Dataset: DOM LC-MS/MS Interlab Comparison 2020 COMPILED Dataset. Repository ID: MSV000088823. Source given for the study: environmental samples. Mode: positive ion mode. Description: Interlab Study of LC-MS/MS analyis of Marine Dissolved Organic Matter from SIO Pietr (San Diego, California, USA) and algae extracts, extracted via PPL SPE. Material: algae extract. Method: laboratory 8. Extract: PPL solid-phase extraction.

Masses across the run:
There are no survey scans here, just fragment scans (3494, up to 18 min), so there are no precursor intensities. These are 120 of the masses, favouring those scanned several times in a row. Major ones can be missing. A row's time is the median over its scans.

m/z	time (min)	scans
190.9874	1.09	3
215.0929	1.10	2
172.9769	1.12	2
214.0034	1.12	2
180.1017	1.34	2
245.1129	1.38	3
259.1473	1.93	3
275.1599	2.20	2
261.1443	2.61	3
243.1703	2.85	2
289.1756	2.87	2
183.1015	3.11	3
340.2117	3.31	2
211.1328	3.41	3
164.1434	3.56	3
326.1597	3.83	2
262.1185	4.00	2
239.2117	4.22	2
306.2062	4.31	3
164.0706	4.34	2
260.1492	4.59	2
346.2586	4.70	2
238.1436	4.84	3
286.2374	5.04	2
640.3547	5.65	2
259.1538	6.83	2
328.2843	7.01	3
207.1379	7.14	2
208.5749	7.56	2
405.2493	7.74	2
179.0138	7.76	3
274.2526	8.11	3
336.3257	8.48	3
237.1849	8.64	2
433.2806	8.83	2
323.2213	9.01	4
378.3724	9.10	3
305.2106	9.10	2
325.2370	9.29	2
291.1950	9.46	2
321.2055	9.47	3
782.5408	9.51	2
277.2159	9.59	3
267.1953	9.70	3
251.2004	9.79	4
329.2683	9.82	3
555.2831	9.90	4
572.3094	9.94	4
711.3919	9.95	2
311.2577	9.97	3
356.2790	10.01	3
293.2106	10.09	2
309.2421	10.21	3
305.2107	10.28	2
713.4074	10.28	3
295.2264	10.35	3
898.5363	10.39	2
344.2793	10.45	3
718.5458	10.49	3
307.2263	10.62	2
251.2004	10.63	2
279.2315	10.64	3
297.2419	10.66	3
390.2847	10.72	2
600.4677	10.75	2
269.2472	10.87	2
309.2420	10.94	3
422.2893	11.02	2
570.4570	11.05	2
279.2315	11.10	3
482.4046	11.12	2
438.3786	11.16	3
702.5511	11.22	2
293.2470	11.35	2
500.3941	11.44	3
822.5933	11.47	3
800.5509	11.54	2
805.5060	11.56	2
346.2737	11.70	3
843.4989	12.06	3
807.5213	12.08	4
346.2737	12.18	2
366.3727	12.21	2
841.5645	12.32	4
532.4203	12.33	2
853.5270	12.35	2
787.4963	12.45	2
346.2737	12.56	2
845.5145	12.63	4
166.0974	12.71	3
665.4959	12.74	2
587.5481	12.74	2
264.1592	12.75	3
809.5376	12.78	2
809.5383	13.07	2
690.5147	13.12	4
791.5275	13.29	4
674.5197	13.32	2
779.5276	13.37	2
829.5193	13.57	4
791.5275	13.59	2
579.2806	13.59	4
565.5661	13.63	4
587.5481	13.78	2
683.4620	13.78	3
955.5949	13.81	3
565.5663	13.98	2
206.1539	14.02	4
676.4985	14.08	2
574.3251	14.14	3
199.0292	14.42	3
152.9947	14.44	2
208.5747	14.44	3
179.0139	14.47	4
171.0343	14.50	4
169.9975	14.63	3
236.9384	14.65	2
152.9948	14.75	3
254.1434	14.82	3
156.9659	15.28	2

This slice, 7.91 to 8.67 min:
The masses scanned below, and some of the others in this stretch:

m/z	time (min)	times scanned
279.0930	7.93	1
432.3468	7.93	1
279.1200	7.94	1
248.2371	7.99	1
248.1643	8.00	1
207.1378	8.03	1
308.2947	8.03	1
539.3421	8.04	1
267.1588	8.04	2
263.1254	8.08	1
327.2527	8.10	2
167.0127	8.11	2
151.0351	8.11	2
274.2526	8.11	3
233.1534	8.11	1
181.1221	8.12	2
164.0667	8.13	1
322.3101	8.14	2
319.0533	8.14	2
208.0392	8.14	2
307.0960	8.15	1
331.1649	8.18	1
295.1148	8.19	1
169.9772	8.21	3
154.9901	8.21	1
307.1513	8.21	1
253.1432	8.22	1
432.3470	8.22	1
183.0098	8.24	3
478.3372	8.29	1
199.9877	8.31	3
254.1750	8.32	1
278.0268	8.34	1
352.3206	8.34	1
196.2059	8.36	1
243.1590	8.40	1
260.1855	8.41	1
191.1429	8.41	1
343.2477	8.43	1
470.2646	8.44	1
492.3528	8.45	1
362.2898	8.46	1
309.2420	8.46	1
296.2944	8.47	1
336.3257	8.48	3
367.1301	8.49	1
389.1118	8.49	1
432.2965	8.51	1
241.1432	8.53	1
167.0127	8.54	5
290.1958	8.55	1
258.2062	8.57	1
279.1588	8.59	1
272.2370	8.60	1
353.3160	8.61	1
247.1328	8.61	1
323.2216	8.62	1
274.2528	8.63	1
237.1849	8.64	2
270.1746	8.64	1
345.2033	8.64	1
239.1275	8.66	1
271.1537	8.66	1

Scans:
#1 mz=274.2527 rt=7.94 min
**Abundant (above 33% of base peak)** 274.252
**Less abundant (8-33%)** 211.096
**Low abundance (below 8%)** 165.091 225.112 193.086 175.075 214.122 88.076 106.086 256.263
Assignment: Not annotated.

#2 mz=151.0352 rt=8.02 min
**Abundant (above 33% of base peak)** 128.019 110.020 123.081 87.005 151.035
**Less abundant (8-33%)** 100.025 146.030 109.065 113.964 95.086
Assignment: No confident match or formula.

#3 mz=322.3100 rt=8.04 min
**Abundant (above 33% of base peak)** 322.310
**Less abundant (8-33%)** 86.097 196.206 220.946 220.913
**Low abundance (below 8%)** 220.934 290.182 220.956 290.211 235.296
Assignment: Best ion formula, uncertain: C21H40NO+.

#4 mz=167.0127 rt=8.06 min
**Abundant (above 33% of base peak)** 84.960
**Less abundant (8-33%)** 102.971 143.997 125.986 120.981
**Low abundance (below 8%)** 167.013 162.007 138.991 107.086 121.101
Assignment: Reads as inorganic or metal-containing ion. (p = 0.80)

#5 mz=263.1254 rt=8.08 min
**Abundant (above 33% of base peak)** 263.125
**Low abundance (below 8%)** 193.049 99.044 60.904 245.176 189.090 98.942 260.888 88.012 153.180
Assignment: Best ion formula, uncertain: C13H20NaO4+. This ion alone may not settle the call.

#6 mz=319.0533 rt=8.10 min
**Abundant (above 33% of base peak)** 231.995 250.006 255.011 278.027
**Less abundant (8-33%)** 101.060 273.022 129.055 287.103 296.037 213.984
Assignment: Low-mass fragments fit 129.055 C6H9O3+, 101.060 C5H9O2+.

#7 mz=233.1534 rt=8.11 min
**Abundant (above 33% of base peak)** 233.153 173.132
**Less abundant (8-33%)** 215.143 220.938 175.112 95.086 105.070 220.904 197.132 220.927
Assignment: The ion is C15H21O2+. (p = 1.00).
Peaks:
- 233.153 = C15H21O2+ precursor
- 215.143 = C15H19O+ (H2O lost)
- 197.132 = C15H17+ (2 H2O lost)
- 175.112 = C12H15O+ (C3H6O lost)
- 173.132 = C13H17+ (C2H4O2 lost)
- 105.070 = C8H9+
- 95.086 = C7H11+

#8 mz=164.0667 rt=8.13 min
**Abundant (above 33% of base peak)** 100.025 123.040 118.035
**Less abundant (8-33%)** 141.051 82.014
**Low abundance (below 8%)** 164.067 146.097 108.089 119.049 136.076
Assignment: Reads as magnesium adduct ion (MgC6H10N3O+). (p = 0.56)

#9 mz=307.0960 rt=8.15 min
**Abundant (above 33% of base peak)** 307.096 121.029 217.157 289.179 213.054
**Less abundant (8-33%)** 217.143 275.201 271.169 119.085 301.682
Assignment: Low-mass fragments fit 119.085 C9H11+.

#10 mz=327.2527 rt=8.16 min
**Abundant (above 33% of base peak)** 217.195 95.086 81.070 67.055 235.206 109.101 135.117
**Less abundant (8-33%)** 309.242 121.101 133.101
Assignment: Tentatively the lipid MG 16:2 (C19H34O4, [M+H]+). (p = 0.68).
Peaks:
- 235.206 = C16H27O+ (C3H8O3 lost)
- 217.195 = C16H25+
- 135.117 = C10H15+
- 133.101 = C10H13+
- 121.101 = C9H13+
- 109.101 = C8H13+
- 95.086 = C7H11+
- 81.070 = C6H9+
- 67.055 = C5H7+

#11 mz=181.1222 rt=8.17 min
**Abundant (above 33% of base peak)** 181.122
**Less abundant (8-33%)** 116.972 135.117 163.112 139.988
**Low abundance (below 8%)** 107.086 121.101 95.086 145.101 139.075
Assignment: [M+H]+ of C11H16O2; best candidate, uncertain: Dihydroactinidiolide, CC1(C)CCCC2(C)OC(=O)C=C12. (p = 0.67).
Peaks:
- 181.122 = C11H17O2+ precursor
- 163.112 = C11H15O+ (H2O lost)
- 145.101 = C11H13+ (2 H2O lost)
- 139.075 = C8H11O2+ (C3H6 lost)
- 135.117 = C10H15+ (CH2O2 lost)
- 121.101 = C9H13+ (C2H4O2 lost)
- 107.086 = C8H11+ (C3H6O2 lost)
- 95.086 = C7H11+ (C4H6O2 lost)
Possible structures for C11H16O2 [M+H]+ (probability):
- Dihydroactinidiolide, CC1(C)CCCC2(C)OC(=O)C=C12, p=67%
- something else, p=33%

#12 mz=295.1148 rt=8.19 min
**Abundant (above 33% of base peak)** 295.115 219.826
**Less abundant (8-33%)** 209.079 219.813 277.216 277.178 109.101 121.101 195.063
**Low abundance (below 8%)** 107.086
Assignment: Best ion formula, uncertain: C13H20NaO6+. This ion alone may not settle the call.

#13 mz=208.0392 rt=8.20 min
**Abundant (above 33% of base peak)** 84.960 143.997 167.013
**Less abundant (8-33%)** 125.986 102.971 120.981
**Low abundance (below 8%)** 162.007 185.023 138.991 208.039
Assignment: Reads as calcium adduct ion (CaC7H10N3O2+). (p = 0.60)

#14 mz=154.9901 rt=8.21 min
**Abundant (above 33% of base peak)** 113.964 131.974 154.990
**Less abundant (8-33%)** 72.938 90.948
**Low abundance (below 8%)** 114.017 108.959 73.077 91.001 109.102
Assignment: Reads as inorganic or metal-containing ion. (p = 0.80)

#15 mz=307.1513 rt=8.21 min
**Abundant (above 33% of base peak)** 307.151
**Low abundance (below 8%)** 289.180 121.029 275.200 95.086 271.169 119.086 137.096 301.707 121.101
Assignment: The ion is C15H24NaO5+. This ion alone may not settle the call.

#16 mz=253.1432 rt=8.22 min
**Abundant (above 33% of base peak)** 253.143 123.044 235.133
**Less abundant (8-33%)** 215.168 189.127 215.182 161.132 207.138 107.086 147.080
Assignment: Likely formula C14H20O4 ([M+H]+, ion C14H21O4+). (p = 0.80).
Peaks:
- 253.143 = C14H21O4+ precursor
- 235.133 = C14H19O3+ (H2O lost)
- 207.138 = C13H19O2+ (CH2O2 lost)
- 189.127 = C13H17O+ (CH2O2 + H2O lost)
- 161.132 = C12H17+ (C2H4O4 lost)
- 147.080 = C10H11O+
- 123.044 = C7H7O2+
- 107.086 = C8H11+

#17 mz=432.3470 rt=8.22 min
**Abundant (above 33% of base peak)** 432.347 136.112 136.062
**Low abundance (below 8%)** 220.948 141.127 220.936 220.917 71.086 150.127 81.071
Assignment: Low-mass fragments fit 141.127 C9H17O+, 136.112 C9H14N+, 136.062 C5H6N5+.

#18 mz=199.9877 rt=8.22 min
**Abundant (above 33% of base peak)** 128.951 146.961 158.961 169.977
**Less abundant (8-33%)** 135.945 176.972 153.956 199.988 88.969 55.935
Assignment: Reads as inorganic or metal-containing ion. (p = 0.80)

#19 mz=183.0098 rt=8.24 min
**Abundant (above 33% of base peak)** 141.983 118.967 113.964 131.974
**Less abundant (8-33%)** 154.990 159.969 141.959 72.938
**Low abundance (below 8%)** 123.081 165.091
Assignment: Reads as inorganic or metal-containing ion. (p = 0.80)

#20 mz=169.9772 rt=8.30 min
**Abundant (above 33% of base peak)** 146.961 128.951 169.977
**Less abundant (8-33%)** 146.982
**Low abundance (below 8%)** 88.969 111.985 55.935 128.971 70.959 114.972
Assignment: Reads as inorganic or metal-containing ion. (p = 0.80)

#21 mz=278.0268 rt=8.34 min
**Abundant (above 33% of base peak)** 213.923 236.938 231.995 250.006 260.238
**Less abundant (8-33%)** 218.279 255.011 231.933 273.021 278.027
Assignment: Reads as inorganic or metal-containing ion. (p = 0.80)

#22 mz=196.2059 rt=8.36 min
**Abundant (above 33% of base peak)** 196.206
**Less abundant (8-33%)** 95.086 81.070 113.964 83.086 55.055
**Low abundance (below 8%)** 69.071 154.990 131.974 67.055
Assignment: The ion is C13H26N+. (p = 1.00).
Peaks:
- 196.206 = C13H26N+ precursor
- 95.086 = C7H11+
- 83.086 = C6H11+
- 81.070 = C6H9+
- 69.071 = C5H9+
- 67.055 = C5H7+
- 55.055 = C4H7+

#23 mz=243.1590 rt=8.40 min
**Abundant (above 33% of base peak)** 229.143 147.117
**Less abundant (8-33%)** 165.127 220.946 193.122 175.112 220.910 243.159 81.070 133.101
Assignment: Tentatively the lipid FA 12:2;O2 methyl ester (C13H22O4, [M+H]+). (p = 0.53).
Peaks:
- 243.159 = C13H23O4+ precursor
- 229.143 = C12H21O4+ (CH2 lost)
- 193.122 = C12H17O2+
- 175.112 = C12H15O+
- 165.127 = C11H17O+ (C2H6O3 lost)
- 147.117 = C11H15+
- 133.101 = C10H13+
- 81.070 = C6H9+

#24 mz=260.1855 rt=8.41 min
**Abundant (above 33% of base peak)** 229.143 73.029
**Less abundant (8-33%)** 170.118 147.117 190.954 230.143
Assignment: Elutes with scan 23, and together they fit one molecule, C13H22O4, as [M+H]+ there and [M+NH4]+ here. The ion is then C13H26NO4+.
Peaks:
- 229.143 = C12H21O4+ (CH5N lost)
- 170.118 = C9H16NO2+ (C4H10O2 lost)
- 147.117 = C11H15+
- 73.029 = C3H5O2+

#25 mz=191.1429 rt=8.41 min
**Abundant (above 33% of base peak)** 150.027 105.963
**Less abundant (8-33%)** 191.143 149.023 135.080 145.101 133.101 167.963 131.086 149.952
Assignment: Best ion formula, uncertain: C13H19O+. Some main peaks are unassigned, so the spectrum may be mixed.

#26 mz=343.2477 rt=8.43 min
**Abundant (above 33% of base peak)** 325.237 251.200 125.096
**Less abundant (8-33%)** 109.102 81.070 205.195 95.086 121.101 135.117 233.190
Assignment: Likely formula C19H34O5 ([M+H]+, ion C19H35O5+). (p = 0.77).
Peaks:
- 251.200 = C16H27O2+ (C3H8O3 lost)
- 233.190 = C16H25O+
- 205.195 = C15H25+
- 135.117 = C10H15+
- 125.096 = C8H13O+
- 121.101 = C9H13+
- 109.102 = C8H13+
- 95.086 = C7H11+
- 81.070 = C6H9+

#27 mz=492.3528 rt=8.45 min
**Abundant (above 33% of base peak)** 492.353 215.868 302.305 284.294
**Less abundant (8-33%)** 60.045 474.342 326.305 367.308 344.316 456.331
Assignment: Likely formula C25H49NO8 ([M+H]+, ion C25H50NO8+). (p = 0.82).
Peaks:
- 492.353 = C25H50NO8+ precursor
- 474.342 = C25H48NO7+ (H2O lost)
- 344.316 = C20H42NO3+
- 326.305 = C20H40NO2+
- 284.294 = C18H38NO+
- 60.045 = C2H6NO+

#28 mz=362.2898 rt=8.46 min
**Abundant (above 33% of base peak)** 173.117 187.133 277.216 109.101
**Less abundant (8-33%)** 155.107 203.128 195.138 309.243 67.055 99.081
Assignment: Likely formula C19H36O5 ([M+NH4]+, ion C19H40NO5+). (p = 0.96). Likely class: Fatty Acyls.
Peaks:
- 309.243 = C19H33O3+ (2 H2O + NH3 lost)
- 277.216 = C18H29O2+
- 203.128 = C10H19O4+
- 195.138 = C12H19O2+
- 187.133 = C10H19O3+
- 173.117 = C9H17O3+
- 155.107 = C9H15O2+
- 109.101 = C8H13+
- 99.081 = C6H11O+
- 67.055 = C5H7+

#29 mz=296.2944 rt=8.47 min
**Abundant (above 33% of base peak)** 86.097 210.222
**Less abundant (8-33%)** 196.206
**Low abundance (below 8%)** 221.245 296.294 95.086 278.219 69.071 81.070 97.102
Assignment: Likely formula C19H37NO ([M+H]+, ion C19H38NO+). (p = 0.78).
Peaks:
- 296.294 = C19H38NO+ precursor
- 210.222 = C14H28N+ (C5H10O lost)
- 196.206 = C13H26N+
- 86.097 = C5H12N+

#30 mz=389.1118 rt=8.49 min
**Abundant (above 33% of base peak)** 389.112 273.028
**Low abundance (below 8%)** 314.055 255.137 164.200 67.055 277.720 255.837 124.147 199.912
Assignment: Likely formula C18H23O6P ([M+Na]+, ion C18H23NaO6P+). (p = 0.91). Likely class: Organic phosphoric acids and derivatives. This ion alone may not settle the call.
Peaks:
- 389.112 = C18H23NaO6P+ precursor
- 273.028 = C12H11NaO4P+
- 67.055 = C5H7+

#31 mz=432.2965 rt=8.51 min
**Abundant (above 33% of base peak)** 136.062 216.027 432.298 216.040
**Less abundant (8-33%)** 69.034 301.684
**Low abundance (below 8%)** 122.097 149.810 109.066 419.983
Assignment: Low-mass fragments fit 136.062 C5H6N5+, 122.097 C8H12N+.

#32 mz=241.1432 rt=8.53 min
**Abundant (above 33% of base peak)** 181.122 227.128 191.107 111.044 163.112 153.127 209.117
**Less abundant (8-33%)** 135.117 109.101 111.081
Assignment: Likely formula C13H20O4 ([M+H]+, ion C13H21O4+). (p = 0.72).
Peaks:
- 227.128 = C12H19O4+ (CH2 lost)
- 209.117 = C12H17O3+ (CH4O lost)
- 191.107 = C12H15O2+
- 181.122 = C11H17O2+ (C2H4O2 lost)
- 163.112 = C11H15O+ (C2H6O3 lost)
- 153.127 = C10H17O+ (C3H4O3 lost)
- 135.117 = C10H15+
- 111.081 = C7H11O+
- 111.044 = C6H7O2+
- 109.101 = C8H13+
Possible structures for C13H20O4 [M+H]+ (probability):
- methyl 7-(3-hydroxy-5-oxocyclopenten-1-yl)heptanoate, COC(=O)CCCCCCC1=CC(O)CC1=O, p=9%
- methyl 7-(2,5-dioxocyclopentyl)heptanoate, COC(=O)CCCCCCC1C(=O)CCC1=O, p=9%
- methyl 7-(2-methyl-5-oxo-2H-furan-4-yl)heptanoate, COC(=O)CCCCCCC1=CC(C)OC1=O, p=4%
- methyl 7-(4-hydroxy-5-oxocyclopenten-1-yl)heptanoate, COC(=O)CCCCCCC1=CCC(O)C1=O, p=4%
- something else, p=74%

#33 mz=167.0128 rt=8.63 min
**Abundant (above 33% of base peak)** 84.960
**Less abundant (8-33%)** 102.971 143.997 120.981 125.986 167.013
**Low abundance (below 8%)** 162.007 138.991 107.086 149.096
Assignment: Reads as inorganic or metal-containing ion. (p = 0.80)

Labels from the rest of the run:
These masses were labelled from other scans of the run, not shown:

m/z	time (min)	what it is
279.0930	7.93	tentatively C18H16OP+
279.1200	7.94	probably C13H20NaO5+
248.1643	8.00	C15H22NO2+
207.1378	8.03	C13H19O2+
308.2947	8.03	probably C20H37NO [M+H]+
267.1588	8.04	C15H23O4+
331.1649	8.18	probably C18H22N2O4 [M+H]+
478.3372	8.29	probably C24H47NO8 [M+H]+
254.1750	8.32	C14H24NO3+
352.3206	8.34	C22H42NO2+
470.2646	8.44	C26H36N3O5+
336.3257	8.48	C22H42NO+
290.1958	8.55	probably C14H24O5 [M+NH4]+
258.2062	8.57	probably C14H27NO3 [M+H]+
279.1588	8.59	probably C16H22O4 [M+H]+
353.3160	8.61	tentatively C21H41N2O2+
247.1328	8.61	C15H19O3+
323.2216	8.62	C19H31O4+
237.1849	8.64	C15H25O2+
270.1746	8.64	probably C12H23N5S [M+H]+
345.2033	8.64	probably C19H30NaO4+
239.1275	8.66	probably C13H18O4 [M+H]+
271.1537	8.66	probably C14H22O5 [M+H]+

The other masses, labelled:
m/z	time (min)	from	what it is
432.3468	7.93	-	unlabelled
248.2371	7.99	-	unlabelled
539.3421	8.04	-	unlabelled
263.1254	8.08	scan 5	tentatively C13H20NaO4+
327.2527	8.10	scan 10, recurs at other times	tentatively MG 16:2, C19H34O4 [M+H]+ (perhaps background, or a peak's tail)
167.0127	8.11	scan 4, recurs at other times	probably an inorganic or metal-containing ion (perhaps background, or a peak's tail)
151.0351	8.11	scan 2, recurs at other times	unlabelled (perhaps background, or a peak's tail)
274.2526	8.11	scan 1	unlabelled
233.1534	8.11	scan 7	C15H21O2+
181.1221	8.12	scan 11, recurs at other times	tentatively Dihydroactinidiolide, C11H16O2 [M+H]+ (perhaps background, or a peak's tail)
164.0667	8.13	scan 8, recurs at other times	probably a magnesium adduct ion (perhaps background, or a peak's tail)
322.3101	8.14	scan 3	tentatively C21H40NO+
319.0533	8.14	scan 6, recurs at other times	unlabelled (perhaps background, or a peak's tail)
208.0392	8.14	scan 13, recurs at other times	probably a calcium adduct ion (perhaps background, or a peak's tail)
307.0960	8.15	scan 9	unlabelled
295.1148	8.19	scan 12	tentatively C13H20NaO6+
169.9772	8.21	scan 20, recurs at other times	probably an inorganic or metal-containing ion (perhaps background, or a peak's tail)
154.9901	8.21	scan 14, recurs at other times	probably an inorganic or metal-containing ion (perhaps background, or a peak's tail)
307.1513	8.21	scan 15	probably C15H24NaO5+
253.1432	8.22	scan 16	probably C14H20O4 [M+H]+
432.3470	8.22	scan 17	unlabelled
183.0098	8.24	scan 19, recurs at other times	probably an inorganic or metal-containing ion (perhaps background, or a peak's tail)
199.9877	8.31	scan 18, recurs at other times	probably an inorganic or metal-containing ion (perhaps background, or a peak's tail)
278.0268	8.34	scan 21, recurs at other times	probably an inorganic or metal-containing ion (perhaps background, or a peak's tail)
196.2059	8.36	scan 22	C13H26N+
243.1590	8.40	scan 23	tentatively FA 12:2;O2 methyl ester, C13H22O4 [M+H]+
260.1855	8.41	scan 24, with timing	probably [M+NH4]+ of the molecule that gives 243.1590 (tentatively FA 12:2;O2 methyl ester)
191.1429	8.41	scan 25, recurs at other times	tentatively C13H19O+ (the spectrum may be mixed) (perhaps background, or a peak's tail)
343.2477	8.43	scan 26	probably C19H34O5 [M+H]+
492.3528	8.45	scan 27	probably C25H49NO8 [M+H]+
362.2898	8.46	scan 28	probably C19H36O5 [M+NH4]+
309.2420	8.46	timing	probably [M+H-2H2O]+ of the molecule that gives 362.2898 (C19H36O5)
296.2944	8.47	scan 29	probably C19H37NO [M+H]+
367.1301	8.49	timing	probably [M+H]+ of the molecule that gives 389.1118 (C18H23O6P)
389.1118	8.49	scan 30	probably C18H23O6P [M+Na]+
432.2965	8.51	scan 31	unlabelled
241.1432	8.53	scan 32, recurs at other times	probably C13H20O4 [M+H]+ (perhaps background, or a peak's tail)
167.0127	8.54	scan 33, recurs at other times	probably an inorganic or metal-containing ion (perhaps background, or a peak's tail)
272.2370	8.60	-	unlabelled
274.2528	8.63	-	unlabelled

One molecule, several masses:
- At 8.40 min, 2 masses probably come from one molecule, tentatively FA 12:2;O2 methyl ester (C13H22O4): 243.1590 [M+H]+ and 260.1855 [M+NH4]+.
- At 8.46 min, 2 masses probably come from one molecule, C19H36O5: 362.2898 [M+NH4]+ and 309.2420 [M+H-2H2O]+.
- At 8.49 min, 2 masses probably come from one molecule, C18H23O6P: 389.1118 [M+Na]+ and 367.1301 [M+H]+.